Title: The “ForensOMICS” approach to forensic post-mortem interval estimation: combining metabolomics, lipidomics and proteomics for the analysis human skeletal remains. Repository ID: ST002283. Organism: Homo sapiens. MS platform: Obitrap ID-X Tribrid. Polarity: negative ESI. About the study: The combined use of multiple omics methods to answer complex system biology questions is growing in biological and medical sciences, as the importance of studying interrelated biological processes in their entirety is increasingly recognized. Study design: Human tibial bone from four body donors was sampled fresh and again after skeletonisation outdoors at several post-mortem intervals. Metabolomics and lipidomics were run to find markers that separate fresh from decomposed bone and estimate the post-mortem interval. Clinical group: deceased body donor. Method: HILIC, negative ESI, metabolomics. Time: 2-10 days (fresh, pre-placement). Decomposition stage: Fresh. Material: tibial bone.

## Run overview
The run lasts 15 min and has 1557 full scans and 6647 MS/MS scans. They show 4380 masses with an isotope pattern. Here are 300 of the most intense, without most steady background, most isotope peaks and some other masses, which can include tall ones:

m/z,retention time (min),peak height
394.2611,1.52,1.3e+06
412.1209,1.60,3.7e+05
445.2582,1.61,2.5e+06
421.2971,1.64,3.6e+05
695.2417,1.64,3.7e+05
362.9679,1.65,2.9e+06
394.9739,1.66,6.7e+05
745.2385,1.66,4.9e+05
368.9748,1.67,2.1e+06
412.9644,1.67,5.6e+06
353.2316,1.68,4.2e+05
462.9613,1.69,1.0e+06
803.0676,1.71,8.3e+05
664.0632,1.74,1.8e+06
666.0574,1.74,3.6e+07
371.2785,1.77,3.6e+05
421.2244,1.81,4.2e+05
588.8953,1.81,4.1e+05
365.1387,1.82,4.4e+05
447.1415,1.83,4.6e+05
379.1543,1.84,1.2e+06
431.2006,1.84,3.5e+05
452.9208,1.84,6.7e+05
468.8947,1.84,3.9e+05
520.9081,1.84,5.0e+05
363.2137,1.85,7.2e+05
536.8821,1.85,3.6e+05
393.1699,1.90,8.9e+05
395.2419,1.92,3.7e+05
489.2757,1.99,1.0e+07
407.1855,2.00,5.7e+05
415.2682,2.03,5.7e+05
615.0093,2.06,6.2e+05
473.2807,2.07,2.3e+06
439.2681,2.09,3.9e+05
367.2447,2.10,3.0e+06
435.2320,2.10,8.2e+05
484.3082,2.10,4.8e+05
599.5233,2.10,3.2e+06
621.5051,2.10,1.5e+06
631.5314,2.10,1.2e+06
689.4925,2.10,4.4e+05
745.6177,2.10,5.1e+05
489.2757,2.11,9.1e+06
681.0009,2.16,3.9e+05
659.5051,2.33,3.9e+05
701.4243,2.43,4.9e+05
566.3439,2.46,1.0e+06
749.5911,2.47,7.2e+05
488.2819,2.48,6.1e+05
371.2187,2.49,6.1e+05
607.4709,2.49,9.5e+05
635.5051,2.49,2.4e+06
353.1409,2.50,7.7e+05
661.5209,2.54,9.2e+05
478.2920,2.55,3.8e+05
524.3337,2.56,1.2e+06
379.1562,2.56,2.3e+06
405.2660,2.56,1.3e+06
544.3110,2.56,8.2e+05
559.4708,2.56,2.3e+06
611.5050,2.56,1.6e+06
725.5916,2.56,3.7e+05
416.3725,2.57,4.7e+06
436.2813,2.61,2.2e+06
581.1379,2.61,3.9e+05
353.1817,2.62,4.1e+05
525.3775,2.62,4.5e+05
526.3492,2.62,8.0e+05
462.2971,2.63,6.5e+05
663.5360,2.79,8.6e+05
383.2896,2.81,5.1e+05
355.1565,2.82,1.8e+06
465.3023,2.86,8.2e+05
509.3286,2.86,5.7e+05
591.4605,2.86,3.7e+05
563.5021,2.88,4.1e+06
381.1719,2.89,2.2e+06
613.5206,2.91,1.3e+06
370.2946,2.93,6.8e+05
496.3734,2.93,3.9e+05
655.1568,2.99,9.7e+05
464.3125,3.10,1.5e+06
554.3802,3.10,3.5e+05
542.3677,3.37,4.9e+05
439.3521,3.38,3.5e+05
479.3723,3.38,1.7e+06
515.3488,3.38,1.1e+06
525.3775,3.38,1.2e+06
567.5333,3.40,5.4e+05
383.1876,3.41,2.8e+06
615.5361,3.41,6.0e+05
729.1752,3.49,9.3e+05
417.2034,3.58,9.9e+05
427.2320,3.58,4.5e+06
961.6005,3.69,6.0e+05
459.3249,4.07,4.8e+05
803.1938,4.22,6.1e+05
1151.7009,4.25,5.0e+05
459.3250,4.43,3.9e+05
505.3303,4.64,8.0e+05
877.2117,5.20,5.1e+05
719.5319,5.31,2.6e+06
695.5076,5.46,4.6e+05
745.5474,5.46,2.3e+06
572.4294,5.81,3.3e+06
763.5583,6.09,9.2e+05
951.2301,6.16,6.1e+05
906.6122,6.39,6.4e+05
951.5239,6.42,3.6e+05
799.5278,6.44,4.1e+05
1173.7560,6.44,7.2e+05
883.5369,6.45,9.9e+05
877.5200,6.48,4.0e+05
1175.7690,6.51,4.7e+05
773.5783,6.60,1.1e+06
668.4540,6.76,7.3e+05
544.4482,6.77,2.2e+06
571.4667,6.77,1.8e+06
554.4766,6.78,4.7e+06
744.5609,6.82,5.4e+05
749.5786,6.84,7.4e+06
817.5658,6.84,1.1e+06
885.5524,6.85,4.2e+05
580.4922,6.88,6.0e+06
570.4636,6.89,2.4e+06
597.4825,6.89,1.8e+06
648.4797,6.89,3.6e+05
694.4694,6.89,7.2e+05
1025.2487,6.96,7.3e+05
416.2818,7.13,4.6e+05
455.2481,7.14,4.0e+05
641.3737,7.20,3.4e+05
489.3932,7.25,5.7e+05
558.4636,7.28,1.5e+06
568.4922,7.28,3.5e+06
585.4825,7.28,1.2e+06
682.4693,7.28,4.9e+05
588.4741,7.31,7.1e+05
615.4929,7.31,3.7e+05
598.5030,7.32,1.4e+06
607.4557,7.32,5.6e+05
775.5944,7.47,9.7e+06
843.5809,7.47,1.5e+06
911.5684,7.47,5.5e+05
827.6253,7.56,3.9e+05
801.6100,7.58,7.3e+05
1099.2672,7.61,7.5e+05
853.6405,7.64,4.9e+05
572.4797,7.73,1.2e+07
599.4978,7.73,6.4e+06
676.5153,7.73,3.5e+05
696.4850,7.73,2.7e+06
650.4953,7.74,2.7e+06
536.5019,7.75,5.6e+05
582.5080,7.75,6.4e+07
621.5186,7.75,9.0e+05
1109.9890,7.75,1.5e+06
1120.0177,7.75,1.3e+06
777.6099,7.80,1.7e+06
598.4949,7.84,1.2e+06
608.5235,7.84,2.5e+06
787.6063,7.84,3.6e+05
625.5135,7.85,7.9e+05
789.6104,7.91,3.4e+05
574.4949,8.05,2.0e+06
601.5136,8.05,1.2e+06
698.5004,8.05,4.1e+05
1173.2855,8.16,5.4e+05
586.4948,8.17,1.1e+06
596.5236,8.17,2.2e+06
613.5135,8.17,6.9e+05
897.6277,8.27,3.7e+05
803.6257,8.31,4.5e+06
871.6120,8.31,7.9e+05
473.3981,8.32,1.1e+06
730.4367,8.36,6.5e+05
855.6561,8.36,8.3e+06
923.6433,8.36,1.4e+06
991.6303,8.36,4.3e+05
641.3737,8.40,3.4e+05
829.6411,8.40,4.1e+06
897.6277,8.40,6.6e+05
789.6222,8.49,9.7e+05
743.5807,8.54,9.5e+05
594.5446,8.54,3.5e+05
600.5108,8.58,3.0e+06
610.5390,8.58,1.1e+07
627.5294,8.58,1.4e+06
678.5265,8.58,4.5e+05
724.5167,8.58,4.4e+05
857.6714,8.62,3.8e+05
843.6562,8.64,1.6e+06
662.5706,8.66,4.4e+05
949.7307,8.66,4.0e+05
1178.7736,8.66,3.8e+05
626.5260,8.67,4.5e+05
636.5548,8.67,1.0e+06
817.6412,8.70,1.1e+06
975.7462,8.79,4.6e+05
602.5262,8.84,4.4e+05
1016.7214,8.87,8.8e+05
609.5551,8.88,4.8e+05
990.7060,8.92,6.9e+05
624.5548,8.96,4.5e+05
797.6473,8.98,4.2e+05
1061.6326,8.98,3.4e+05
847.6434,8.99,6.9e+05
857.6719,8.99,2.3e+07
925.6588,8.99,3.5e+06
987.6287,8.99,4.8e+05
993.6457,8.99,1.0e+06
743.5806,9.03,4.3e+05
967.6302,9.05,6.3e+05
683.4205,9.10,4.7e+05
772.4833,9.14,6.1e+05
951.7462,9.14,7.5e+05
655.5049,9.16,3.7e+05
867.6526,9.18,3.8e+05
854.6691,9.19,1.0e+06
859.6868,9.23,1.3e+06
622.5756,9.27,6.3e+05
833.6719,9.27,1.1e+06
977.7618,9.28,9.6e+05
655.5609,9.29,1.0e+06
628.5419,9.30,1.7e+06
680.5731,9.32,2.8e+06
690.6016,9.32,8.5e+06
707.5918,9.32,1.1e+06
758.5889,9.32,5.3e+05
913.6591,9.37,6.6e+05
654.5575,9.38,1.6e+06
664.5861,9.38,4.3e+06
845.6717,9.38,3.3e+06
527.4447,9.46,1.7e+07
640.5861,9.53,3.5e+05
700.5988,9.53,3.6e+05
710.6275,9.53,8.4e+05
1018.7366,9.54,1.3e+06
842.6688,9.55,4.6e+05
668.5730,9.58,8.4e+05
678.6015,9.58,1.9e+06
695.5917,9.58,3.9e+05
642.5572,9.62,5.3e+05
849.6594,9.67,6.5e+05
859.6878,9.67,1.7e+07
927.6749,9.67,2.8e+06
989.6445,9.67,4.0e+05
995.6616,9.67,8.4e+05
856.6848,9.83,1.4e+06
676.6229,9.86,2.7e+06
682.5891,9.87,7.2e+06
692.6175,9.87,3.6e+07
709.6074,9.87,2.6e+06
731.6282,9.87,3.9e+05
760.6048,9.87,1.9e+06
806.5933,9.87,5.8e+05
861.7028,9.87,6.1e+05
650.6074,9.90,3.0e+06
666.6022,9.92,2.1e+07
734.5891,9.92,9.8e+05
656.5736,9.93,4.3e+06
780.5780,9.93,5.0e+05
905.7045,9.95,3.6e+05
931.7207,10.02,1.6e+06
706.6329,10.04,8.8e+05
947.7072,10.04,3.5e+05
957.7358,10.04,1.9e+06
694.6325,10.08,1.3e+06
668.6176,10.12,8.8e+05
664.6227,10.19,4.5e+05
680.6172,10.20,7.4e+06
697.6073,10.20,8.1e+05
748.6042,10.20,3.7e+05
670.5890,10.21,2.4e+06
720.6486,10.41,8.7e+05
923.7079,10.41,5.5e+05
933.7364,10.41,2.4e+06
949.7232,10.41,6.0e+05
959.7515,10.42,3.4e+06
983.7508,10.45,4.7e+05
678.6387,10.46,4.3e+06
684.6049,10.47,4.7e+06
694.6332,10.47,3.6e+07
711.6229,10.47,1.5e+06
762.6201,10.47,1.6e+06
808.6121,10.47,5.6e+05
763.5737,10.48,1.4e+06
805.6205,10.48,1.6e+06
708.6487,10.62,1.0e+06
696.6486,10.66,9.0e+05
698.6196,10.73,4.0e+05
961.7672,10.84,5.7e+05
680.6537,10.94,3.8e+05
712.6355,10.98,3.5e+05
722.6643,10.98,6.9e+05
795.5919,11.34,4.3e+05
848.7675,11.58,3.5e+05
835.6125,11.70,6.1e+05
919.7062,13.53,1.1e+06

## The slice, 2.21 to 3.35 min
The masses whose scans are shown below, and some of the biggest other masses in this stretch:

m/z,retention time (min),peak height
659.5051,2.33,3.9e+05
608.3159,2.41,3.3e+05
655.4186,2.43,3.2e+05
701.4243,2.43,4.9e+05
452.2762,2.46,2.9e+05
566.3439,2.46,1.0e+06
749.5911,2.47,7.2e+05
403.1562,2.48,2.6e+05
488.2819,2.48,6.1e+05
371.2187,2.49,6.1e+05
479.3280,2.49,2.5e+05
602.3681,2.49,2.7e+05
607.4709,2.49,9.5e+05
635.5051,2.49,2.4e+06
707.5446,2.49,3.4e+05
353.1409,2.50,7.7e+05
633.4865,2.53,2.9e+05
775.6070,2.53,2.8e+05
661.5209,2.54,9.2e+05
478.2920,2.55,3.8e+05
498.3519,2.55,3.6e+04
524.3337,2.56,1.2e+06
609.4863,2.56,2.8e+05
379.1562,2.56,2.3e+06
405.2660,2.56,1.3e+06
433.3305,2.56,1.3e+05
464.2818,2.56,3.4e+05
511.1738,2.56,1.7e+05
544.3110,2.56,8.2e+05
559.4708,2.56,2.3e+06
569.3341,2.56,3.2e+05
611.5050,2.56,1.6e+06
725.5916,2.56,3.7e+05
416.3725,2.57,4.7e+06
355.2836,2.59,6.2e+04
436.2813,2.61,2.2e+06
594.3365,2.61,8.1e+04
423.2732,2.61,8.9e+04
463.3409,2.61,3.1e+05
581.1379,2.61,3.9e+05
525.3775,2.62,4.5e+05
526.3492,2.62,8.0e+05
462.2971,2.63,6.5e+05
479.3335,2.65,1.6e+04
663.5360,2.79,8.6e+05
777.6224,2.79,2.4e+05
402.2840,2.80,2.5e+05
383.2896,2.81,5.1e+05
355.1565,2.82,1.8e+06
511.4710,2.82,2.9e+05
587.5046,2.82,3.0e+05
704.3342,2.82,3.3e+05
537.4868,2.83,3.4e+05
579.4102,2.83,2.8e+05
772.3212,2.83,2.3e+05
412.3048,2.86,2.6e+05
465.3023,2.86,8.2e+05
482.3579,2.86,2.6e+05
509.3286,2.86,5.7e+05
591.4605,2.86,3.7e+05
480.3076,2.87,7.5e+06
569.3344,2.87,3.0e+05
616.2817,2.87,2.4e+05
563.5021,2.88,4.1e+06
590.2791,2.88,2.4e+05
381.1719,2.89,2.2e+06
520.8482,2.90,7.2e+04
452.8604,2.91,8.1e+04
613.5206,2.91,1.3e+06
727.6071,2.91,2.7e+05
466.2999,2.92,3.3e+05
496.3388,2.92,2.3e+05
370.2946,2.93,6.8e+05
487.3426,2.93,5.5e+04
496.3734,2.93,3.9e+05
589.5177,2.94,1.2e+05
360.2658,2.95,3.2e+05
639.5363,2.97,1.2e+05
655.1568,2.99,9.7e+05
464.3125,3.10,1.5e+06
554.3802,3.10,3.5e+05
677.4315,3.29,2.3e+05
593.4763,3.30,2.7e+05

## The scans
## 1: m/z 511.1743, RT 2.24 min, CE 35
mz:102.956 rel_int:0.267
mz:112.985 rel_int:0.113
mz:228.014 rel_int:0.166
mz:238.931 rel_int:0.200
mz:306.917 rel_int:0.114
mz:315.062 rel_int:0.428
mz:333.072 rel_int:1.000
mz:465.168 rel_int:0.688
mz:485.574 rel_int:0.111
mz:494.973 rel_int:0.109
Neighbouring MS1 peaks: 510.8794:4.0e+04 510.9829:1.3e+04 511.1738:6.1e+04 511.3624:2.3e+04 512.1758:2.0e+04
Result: Neutral losses: CH2O2 to 465.168. Formula: undetermined. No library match. The spectrum may be mixed.

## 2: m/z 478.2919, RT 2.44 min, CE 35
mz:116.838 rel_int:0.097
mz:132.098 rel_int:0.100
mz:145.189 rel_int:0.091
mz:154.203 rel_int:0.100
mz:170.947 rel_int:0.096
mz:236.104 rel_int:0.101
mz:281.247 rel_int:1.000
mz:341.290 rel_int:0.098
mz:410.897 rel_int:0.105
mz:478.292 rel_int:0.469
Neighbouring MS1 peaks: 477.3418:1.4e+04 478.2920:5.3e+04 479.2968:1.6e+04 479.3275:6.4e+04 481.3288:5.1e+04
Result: Best ion formula, uncertain: C23H45NO7P-.
Assigned peaks:
- 236.104 C9H19NO4P-
- 281.247 C18H33O2-
- 478.292 C23H45NO7P- (precursor)

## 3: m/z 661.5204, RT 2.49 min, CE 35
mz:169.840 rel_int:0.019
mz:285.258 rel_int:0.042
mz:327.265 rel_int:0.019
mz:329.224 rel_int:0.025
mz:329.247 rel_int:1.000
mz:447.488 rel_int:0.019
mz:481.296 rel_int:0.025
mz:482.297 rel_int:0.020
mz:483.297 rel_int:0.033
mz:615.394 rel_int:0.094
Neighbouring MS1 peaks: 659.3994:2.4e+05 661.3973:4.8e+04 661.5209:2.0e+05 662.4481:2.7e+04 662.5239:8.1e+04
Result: Best ion formula, uncertain: C44H69O4-.
Ranked candidates for C44H70O4 [M-H]-:
- CCC=CCC=CCC=CCC=CCC=CCCCCCC(=O)OC(C=CCC=CCC=CCCCCC)CCCCCCCC(=O)O, p=45%
- other, p=55%
Assigned peaks:
- 285.258 C21H33-
- 329.247 C22H33O2-

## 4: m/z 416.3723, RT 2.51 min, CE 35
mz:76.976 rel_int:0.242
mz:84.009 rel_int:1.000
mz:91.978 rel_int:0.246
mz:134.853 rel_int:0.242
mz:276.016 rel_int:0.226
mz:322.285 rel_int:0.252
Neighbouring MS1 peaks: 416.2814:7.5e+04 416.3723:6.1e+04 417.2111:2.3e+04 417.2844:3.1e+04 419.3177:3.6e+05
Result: Tentative formulas, best first: C24H50NO4- 0.37. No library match. The spectrum may be mixed.

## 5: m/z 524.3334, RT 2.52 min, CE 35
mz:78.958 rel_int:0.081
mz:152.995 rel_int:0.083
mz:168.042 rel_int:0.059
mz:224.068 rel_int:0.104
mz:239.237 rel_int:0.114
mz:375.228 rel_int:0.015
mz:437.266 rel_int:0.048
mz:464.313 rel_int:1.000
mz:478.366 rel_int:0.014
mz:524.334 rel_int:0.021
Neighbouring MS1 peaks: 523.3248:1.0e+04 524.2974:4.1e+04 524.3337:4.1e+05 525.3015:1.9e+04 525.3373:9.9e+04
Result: Ion C25H51NO8P-, likely [M+HCOO]- of C24H50NO6P; structure open. Class: Glycerophospholipids.
Assigned peaks:
- 78.958 O3P-
- 152.995 C3H6O5P-
- 168.042 C4H11NO4P-
- 224.068 C7H15NO5P-
- 239.237 C16H31O-
- 437.266 C21H42O7P- (loss of C4H9NO)
- 464.313 C23H47NO6P- (loss of C2H4O2)
- 524.334 C25H51NO8P- (precursor)

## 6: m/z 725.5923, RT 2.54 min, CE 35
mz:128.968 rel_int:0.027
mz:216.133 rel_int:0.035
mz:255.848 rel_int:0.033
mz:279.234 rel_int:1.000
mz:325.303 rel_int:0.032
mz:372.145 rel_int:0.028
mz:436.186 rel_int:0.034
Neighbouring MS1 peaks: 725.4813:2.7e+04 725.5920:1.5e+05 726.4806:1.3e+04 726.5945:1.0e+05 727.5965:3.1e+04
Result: Best ion formula, uncertain: C43H81O8-.
Assigned peaks:
- 279.234 C18H31O2-

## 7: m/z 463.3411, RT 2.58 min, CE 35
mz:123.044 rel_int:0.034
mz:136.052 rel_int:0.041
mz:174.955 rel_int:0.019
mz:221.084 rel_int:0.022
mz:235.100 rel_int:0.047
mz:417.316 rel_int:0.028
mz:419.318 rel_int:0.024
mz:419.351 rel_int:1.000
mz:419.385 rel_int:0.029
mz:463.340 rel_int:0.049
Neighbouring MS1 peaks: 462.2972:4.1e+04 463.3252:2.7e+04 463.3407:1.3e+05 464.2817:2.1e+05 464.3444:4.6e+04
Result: Best ion formula, uncertain: C28H47O5-. A better scan would help confirm this.
Ranked candidates for C28H48O5 [M-H]-:
- 5-Thca, CC(C)CCCC(C)C1CCC2C3C(O)CC4(C(=O)O)CC(O)CCC4(C)C3CC(O)C12C, p=7%
- CC(CCC(C)C1CCC2C3C(O)CC4CC(O)CCC4(C)C3CC(O)C12C)C(C)C(=O)O, p=4%
- other, p=89%
Assigned peaks:
- 419.351 C27H47O3- (loss of CO2)
- 463.340 C28H47O5- (precursor)

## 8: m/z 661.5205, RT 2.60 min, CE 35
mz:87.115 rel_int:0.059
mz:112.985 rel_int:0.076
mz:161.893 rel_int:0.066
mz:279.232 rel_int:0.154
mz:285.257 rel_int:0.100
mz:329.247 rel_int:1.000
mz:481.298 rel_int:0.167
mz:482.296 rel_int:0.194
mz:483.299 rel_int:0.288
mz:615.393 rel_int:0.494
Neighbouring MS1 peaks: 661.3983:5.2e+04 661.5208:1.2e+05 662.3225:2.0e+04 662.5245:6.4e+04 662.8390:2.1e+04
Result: Best ion formula, uncertain: C44H69O4-.
Ranked candidates for C44H70O4 [M-H]-:
- CCC=CCC=CCC=CCC=CCC=CCCCCCC(=O)OC(C=CCC=CCC=CCCCCC)CCCCCCCC(=O)O, p=45%
- other, p=55%
Assigned peaks:
- 279.232 C18H31O2-
- 285.257 C21H33-
- 329.247 C22H33O2-

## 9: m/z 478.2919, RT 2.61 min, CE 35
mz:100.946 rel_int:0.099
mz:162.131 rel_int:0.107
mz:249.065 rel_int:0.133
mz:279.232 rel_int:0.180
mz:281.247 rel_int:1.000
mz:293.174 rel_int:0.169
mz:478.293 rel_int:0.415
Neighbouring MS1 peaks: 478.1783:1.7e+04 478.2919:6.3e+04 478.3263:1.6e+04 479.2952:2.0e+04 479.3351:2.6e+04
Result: Tentatively the lipid LPE 18:1 (C23H46NO7P, [M-H]-).
Assigned peaks:
- 279.232 C18H31O2-
- 281.247 C18H33O2-
- 478.293 C23H45NO7P- (precursor)

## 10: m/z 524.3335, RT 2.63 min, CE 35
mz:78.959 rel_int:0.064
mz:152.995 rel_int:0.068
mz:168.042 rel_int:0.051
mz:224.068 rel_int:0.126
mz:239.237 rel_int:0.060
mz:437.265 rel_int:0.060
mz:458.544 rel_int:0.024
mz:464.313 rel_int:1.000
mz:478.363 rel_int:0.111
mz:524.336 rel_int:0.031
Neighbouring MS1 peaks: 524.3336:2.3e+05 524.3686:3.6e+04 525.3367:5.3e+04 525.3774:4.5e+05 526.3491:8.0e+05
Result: Ion C25H51NO8P-, likely [M+HCOO]- of C24H50NO6P; structure open. Class: Glycerophospholipids.
Assigned peaks:
- 78.959 O3P-
- 152.995 C3H6O5P-
- 168.042 C4H11NO4P-
- 224.068 C7H15NO5P-
- 239.237 C16H31O-
- 437.265 C21H42O7P- (loss of C4H9NO)
- 464.313 C23H47NO6P- (loss of C2H4O2)
- 524.336 C25H51NO8P- (precursor)

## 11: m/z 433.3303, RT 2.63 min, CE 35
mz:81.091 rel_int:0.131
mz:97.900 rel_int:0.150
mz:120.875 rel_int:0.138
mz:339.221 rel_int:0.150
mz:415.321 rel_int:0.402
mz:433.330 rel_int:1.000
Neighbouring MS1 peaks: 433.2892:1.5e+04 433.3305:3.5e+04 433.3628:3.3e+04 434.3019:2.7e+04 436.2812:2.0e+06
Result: Composition C27H45O4-; not identified further. A better scan would help confirm this. The spectrum may be mixed.

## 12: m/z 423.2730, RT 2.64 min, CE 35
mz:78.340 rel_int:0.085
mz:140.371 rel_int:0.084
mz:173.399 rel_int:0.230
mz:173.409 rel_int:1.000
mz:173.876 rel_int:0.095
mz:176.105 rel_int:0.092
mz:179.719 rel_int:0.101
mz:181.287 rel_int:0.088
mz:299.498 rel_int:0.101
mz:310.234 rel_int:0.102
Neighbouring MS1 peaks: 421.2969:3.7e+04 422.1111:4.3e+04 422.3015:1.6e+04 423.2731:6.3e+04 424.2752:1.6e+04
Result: Best ion formula, uncertain: C22H40NaO6-. This ion alone may not settle the call. Much of the strong signal is not assigned to this ion.

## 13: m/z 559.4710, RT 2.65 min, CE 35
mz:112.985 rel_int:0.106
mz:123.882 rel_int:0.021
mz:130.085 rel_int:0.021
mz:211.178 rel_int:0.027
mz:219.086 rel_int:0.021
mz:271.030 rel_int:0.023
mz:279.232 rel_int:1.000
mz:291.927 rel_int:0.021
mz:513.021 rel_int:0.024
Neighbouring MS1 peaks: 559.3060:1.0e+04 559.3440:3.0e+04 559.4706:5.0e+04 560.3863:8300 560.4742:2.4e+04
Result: Best ion formula, uncertain: C36H63O4-.
Assigned peaks:
- 279.232 C18H31O2-

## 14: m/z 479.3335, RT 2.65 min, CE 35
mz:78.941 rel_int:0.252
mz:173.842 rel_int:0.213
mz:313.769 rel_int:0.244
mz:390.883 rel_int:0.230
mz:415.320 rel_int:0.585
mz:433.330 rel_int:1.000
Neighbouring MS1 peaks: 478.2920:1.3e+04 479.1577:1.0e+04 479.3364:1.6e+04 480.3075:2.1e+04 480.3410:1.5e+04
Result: Formula: undetermined. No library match. The spectrum may be mixed.

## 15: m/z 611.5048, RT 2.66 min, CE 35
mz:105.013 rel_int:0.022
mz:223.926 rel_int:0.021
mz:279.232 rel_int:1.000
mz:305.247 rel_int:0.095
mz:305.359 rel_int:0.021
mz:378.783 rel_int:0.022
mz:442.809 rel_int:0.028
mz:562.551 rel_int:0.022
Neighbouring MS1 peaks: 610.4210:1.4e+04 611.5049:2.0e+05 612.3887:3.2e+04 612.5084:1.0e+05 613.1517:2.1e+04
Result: Best ion formula, uncertain: C40H67O4-.
Assigned peaks:
- 279.232 C18H31O2-
- 305.247 C20H33O2-

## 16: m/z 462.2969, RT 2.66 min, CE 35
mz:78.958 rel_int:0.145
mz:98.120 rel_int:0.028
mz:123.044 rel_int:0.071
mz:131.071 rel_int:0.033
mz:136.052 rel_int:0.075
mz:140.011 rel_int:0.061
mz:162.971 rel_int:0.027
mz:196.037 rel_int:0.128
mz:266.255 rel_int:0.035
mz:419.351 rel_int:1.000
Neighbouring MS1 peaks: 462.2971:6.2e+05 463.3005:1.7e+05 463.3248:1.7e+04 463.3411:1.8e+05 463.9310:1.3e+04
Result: Best ion formula, uncertain: C23H45NO6P-. A better scan would help confirm this. Much of the strong signal is not assigned to this ion.

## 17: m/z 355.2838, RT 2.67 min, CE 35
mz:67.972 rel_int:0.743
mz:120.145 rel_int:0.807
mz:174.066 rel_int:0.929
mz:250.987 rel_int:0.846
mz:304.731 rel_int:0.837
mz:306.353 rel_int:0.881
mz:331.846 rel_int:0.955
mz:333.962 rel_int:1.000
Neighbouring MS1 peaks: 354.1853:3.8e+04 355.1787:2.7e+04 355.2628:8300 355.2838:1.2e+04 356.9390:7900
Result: Best ion formula, uncertain: C21H39O4-. A better scan would help confirm this. Much of the strong signal is not assigned to this ion. The spectrum may be mixed.

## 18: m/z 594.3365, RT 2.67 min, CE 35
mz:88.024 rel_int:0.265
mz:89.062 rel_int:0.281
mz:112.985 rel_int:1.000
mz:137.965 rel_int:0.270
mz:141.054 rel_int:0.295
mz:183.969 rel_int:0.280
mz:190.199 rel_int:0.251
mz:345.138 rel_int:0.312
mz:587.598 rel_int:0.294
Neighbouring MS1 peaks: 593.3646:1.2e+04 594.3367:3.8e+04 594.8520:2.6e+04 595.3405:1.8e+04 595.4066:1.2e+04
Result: Best ion formula, uncertain: C26H54NNaO10P-. This ion alone may not settle the call.

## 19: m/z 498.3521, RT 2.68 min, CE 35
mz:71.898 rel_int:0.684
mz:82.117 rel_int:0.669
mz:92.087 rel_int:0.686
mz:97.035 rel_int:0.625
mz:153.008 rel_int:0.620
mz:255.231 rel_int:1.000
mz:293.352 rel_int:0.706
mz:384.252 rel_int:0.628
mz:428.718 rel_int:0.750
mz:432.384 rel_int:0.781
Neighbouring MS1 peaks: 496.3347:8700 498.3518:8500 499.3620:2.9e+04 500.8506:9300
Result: Best ion formula, uncertain: C28H49O7-. The selected precursor is its M+1 isotope peak.

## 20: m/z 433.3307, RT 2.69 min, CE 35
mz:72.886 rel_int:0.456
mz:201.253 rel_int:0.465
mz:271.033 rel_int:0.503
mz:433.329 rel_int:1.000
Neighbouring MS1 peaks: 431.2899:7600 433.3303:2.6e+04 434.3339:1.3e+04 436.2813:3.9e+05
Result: Best ion formula, uncertain: C27H45O4-. A better scan would help confirm this. Much of the strong signal is not assigned to this ion.

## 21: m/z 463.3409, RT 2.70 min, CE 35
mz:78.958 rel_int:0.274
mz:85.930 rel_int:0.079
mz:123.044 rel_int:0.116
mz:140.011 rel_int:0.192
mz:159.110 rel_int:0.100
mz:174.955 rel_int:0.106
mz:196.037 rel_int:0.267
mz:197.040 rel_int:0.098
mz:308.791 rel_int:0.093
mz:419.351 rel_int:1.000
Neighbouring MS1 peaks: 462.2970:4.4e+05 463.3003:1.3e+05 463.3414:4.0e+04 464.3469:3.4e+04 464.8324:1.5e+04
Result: Neutral losses: CO2 to 419.351. Formula: undetermined. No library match. The spectrum may be mixed.

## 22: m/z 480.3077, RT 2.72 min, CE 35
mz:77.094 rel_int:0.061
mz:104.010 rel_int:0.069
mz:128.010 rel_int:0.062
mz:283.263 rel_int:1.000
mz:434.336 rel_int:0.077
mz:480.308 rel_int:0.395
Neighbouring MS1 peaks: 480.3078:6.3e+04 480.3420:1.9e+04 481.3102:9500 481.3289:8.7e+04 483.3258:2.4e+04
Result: Tentatively the lipid LPE 18:0 (C23H48NO7P, [M-H]-).
Assigned peaks:
- 128.010 CH7NO4P-
- 283.263 C18H35O2-
- 480.308 C23H47NO7P- (precursor)

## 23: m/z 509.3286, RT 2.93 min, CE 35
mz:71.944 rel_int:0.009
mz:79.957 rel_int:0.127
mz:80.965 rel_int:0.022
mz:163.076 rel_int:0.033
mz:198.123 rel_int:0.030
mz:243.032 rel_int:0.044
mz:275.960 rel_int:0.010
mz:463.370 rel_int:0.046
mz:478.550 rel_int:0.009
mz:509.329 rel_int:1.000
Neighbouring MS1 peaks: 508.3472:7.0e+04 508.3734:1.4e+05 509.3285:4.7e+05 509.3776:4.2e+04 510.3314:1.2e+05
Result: Ion C29H49O5S-, likely [M-H]- of C29H50O5S; structure open. Class: Prenol lipids.
Ranked candidates for C29H50O5S [M-H]-:
- Cc1c(C)c2c(c(C)c1OS(=O)(=O)O)CCC(C)(CCCC(C)CCCC(C)CCCC(C)C)O2 (in silico), p=18%
- CCCC(CS(=O)(=O)O)Oc1c(C)c(C)c2c(c1C)CCC(C)(CCCC(C)CCCC(C)C)O2, p=5%
- other, p=77%
Assigned peaks:
- 80.965 HO3S-
- 163.076 C10H11O2-
- 243.032 C10H11O5S-
- 509.329 C29H49O5S- (precursor)

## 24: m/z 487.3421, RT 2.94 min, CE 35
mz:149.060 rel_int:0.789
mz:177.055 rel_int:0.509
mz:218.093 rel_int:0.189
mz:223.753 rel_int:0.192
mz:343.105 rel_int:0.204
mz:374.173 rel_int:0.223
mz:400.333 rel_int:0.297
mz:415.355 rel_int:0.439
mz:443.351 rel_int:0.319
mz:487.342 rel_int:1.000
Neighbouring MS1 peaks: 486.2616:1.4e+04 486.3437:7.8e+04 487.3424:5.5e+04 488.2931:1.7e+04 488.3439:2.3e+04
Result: Composition C30H47O5-; not identified further.
Assigned peaks:
- 149.060 C9H9O2-
- 177.055 C10H9O3-
- 415.355 C28H47O2- (loss of C2O3)
- 443.351 C29H47O3- (loss of CO2)
- 487.342 C30H47O5- (precursor)

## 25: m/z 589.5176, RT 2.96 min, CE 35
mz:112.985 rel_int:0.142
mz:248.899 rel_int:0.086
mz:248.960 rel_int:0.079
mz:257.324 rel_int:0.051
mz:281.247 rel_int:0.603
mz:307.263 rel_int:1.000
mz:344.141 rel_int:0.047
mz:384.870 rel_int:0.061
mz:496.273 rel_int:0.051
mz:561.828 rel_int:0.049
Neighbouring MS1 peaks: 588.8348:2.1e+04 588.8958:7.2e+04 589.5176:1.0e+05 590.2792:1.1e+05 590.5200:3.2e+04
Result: Composition C38H69O4-; not identified further. Class: Fatty Acyls. A better scan would help confirm this.
Assigned peaks:
- 281.247 C18H33O2-
- 307.263 C20H35O2-

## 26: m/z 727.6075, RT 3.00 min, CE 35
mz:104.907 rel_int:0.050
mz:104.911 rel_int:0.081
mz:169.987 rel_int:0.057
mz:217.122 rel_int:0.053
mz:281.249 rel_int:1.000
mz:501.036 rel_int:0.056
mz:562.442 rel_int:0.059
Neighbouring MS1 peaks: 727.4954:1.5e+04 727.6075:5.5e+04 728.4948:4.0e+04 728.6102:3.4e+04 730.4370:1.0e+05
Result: Tentative formulas, best first: C43H83O8- 0.55. If C43H83O8-: assigned product ions: 281.249 C18H33O2-, 217.122 C14H17O2-. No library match.

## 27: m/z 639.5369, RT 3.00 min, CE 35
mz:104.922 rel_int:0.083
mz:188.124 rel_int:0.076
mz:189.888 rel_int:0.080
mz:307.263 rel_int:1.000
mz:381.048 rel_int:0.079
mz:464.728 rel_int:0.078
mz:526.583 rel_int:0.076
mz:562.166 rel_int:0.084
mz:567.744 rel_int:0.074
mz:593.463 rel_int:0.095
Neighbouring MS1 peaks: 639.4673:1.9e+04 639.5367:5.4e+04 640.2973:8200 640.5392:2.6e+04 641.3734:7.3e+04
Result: Best ion formula, uncertain: C42H71O4-. A better scan would help confirm this.
Assigned peaks:
- 307.263 C20H35O2-

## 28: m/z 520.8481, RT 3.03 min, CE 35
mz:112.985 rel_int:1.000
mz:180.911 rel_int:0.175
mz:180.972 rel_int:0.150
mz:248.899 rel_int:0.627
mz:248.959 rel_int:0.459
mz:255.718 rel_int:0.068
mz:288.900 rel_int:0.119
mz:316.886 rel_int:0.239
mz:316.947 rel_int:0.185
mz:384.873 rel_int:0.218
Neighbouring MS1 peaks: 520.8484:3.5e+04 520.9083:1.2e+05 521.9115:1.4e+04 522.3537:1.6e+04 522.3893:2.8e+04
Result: Reads as inorganic or metal-containing ion. The spectrum may be mixed.

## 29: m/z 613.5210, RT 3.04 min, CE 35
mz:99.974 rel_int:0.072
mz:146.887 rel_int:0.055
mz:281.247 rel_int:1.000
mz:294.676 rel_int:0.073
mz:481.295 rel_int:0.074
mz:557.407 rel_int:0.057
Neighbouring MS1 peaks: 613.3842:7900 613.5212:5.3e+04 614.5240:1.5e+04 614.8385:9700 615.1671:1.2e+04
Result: Ion C40H69O4-, likely [M-H]- of C40H70O4; structure open. A better scan would help confirm this.
Ranked candidates for C40H70O4 [M-H]-:
- 9-[(Z)-octadec-9-enoyl]oxydocosa-10,13,16-trienoic acid, CCCCCC=CCC=CCC=CC(CCCCCCCC(=O)O)OC(=O)CCCCCCCC=CCCCCCCCC, p=27%
- 4-octadec-9-enoyloxybut-2-ynyl octadec-9-enoate, CCCCCCCCC=CCCCCCCCC(=O)OCC#CCOC(=O)CCCCCCCC=CCCCCCCCC, p=5%
- CCCCCC=CCC=CCC=CCC=CCCCCCC(=O)OC(CCCCCCCCC)CCCCCCCC(=O)O, p=4%
- other, p=64%
Assigned peaks:
- 281.247 C18H33O2-

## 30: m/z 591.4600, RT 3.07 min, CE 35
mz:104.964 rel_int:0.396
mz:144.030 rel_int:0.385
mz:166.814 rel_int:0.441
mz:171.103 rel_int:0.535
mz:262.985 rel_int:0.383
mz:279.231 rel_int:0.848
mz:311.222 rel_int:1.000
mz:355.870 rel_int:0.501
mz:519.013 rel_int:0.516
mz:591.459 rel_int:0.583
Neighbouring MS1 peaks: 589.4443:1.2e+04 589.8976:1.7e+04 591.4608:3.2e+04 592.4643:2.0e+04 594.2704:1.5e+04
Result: Best ion formula, uncertain: C36H63O6-. A better scan would help confirm this.

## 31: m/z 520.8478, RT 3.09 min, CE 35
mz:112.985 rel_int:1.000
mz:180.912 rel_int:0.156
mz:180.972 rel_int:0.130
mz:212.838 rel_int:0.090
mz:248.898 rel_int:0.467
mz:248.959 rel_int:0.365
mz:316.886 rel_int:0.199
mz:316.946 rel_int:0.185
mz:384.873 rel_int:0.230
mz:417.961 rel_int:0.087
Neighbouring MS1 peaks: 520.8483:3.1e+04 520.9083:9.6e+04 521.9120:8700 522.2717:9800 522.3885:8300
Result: Reads as inorganic or metal-containing ion. The spectrum may be mixed.

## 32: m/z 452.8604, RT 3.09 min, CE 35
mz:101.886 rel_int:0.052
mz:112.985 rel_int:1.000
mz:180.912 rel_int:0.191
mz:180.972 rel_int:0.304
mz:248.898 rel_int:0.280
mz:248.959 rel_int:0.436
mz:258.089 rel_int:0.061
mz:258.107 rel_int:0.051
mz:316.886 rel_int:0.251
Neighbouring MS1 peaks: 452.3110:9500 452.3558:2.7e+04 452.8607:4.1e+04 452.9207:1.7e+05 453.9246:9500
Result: Reads as inorganic or metal-containing ion. The spectrum may be mixed.

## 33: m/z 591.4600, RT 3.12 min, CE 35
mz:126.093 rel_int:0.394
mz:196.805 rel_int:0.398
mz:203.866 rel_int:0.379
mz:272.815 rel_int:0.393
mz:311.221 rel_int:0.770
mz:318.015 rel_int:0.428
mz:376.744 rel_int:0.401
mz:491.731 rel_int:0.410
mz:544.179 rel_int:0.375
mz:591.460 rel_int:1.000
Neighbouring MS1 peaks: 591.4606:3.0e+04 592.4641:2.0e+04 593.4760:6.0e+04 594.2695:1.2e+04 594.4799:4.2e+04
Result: Best ion formula, uncertain: C36H63O6-. A better scan would help confirm this. Much of the strong signal is not assigned to this ion.

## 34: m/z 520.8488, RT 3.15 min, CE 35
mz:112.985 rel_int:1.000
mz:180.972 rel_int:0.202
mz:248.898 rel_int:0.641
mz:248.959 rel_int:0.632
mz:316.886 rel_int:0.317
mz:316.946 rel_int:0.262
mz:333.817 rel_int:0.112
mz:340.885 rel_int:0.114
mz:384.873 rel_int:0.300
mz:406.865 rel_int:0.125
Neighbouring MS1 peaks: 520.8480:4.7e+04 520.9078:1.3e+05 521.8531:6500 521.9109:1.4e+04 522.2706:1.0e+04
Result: Reads as inorganic or metal-containing ion. The spectrum may be mixed.

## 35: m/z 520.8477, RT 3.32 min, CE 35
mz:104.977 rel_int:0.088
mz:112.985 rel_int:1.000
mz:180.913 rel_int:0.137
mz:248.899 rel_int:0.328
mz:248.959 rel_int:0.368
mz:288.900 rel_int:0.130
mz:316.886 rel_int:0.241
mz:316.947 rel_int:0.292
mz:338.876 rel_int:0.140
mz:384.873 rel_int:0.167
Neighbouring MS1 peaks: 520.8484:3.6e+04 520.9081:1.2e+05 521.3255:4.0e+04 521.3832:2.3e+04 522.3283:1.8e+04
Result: Reads as inorganic or metal-containing ion. The spectrum may be mixed.

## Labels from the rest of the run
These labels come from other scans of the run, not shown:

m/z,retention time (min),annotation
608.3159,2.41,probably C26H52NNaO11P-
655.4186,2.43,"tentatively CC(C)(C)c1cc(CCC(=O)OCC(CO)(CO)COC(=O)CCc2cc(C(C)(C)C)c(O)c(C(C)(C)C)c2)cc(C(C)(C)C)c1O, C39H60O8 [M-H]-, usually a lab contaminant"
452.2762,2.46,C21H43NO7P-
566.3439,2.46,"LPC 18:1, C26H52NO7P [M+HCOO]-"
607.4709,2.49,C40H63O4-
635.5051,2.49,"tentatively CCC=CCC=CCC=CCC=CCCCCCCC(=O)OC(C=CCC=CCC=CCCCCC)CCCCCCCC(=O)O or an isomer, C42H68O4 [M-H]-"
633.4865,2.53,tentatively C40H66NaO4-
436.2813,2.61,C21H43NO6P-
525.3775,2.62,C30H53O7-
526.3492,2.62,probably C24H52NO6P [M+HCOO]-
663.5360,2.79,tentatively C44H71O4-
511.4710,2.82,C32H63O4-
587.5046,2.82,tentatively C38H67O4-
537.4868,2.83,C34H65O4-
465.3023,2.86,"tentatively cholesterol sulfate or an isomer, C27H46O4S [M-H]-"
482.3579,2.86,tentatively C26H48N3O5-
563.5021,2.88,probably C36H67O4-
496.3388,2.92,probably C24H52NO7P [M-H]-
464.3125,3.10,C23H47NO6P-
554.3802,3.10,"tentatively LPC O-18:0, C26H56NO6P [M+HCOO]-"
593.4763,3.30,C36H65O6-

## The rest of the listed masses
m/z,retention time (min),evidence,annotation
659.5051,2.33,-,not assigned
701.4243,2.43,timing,"probably [M+HCOO]- of the molecule that gives 655.4186 (C39H60O8), usually a lab contaminant"
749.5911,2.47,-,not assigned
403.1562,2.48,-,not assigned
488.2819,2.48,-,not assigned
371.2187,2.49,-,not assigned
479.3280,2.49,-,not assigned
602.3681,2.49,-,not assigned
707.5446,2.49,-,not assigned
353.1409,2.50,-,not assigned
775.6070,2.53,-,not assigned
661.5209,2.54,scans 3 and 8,tentatively C44H69O4-
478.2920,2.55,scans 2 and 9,"tentatively LPE 18:1, C23H46NO7P [M-H]-"
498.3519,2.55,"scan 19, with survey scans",probably an isotope peak of 497.3459
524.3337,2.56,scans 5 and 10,probably C24H50NO6P [M+HCOO]-
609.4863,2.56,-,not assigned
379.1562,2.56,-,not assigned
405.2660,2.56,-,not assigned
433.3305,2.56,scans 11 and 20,probably C27H45O4- (the spectrum may be mixed)
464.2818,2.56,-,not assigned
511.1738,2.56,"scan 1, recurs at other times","not assigned (perhaps background, or a peak's tail)"
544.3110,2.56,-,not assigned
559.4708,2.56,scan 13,tentatively C36H63O4-
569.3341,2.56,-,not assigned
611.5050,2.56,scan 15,tentatively C40H67O4-
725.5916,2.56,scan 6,tentatively C43H81O8-
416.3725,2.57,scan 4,not assigned
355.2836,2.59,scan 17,tentatively C21H39O4- (the spectrum may be mixed)
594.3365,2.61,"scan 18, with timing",probably [M+HCOO+HCOONa]- of the molecule that gives 526.3492 (C24H52NO6P)
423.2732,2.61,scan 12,tentatively C22H40NaO6- (the spectrum may be mixed)
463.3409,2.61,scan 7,tentatively C28H47O5-
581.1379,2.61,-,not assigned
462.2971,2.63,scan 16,tentatively C23H45NO6P- (the spectrum may be mixed)
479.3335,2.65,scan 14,not assigned
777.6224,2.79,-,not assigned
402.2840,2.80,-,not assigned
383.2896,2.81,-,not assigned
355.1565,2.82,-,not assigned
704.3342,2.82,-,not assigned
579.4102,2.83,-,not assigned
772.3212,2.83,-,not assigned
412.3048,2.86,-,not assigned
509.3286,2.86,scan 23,probably C29H50O5S [M-H]-
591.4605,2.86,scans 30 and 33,tentatively C36H63O6-
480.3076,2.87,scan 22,"tentatively LPE 18:0, C23H48NO7P [M-H]-"
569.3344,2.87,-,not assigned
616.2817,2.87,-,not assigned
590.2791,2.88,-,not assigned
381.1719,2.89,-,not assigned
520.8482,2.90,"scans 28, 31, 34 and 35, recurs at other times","probably an inorganic or metal-containing ion (perhaps background, or a peak's tail)"
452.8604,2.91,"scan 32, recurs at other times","probably an inorganic or metal-containing ion (perhaps background, or a peak's tail)"
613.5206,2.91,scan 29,probably C40H70O4 [M-H]-
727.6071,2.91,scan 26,not assigned
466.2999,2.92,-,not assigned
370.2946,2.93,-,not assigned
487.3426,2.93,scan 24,C30H47O5-
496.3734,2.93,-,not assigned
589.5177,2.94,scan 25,probably C38H69O4-
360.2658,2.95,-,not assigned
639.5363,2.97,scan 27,tentatively C42H71O4-
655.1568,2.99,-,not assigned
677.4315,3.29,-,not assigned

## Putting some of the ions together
- At 2.43 min, 2 masses probably come from one molecule, tentatively CC(C)(C)c1cc(CCC(=O)OCC(CO)(CO)COC(=O)CCc2cc(C(C)(C)C)c(O)c(C(C)(C)C)c2)cc(C(C)(C)C)c1O (C39H60O8), usually a lab contaminant: 655.4186 [M-H]- and 701.4243 [M+HCOO]-.
- At 2.62 min, 2 masses probably come from one molecule, C24H52NO6P: 526.3492 [M+HCOO]- and 594.3365 [M+HCOO+HCOONa]-.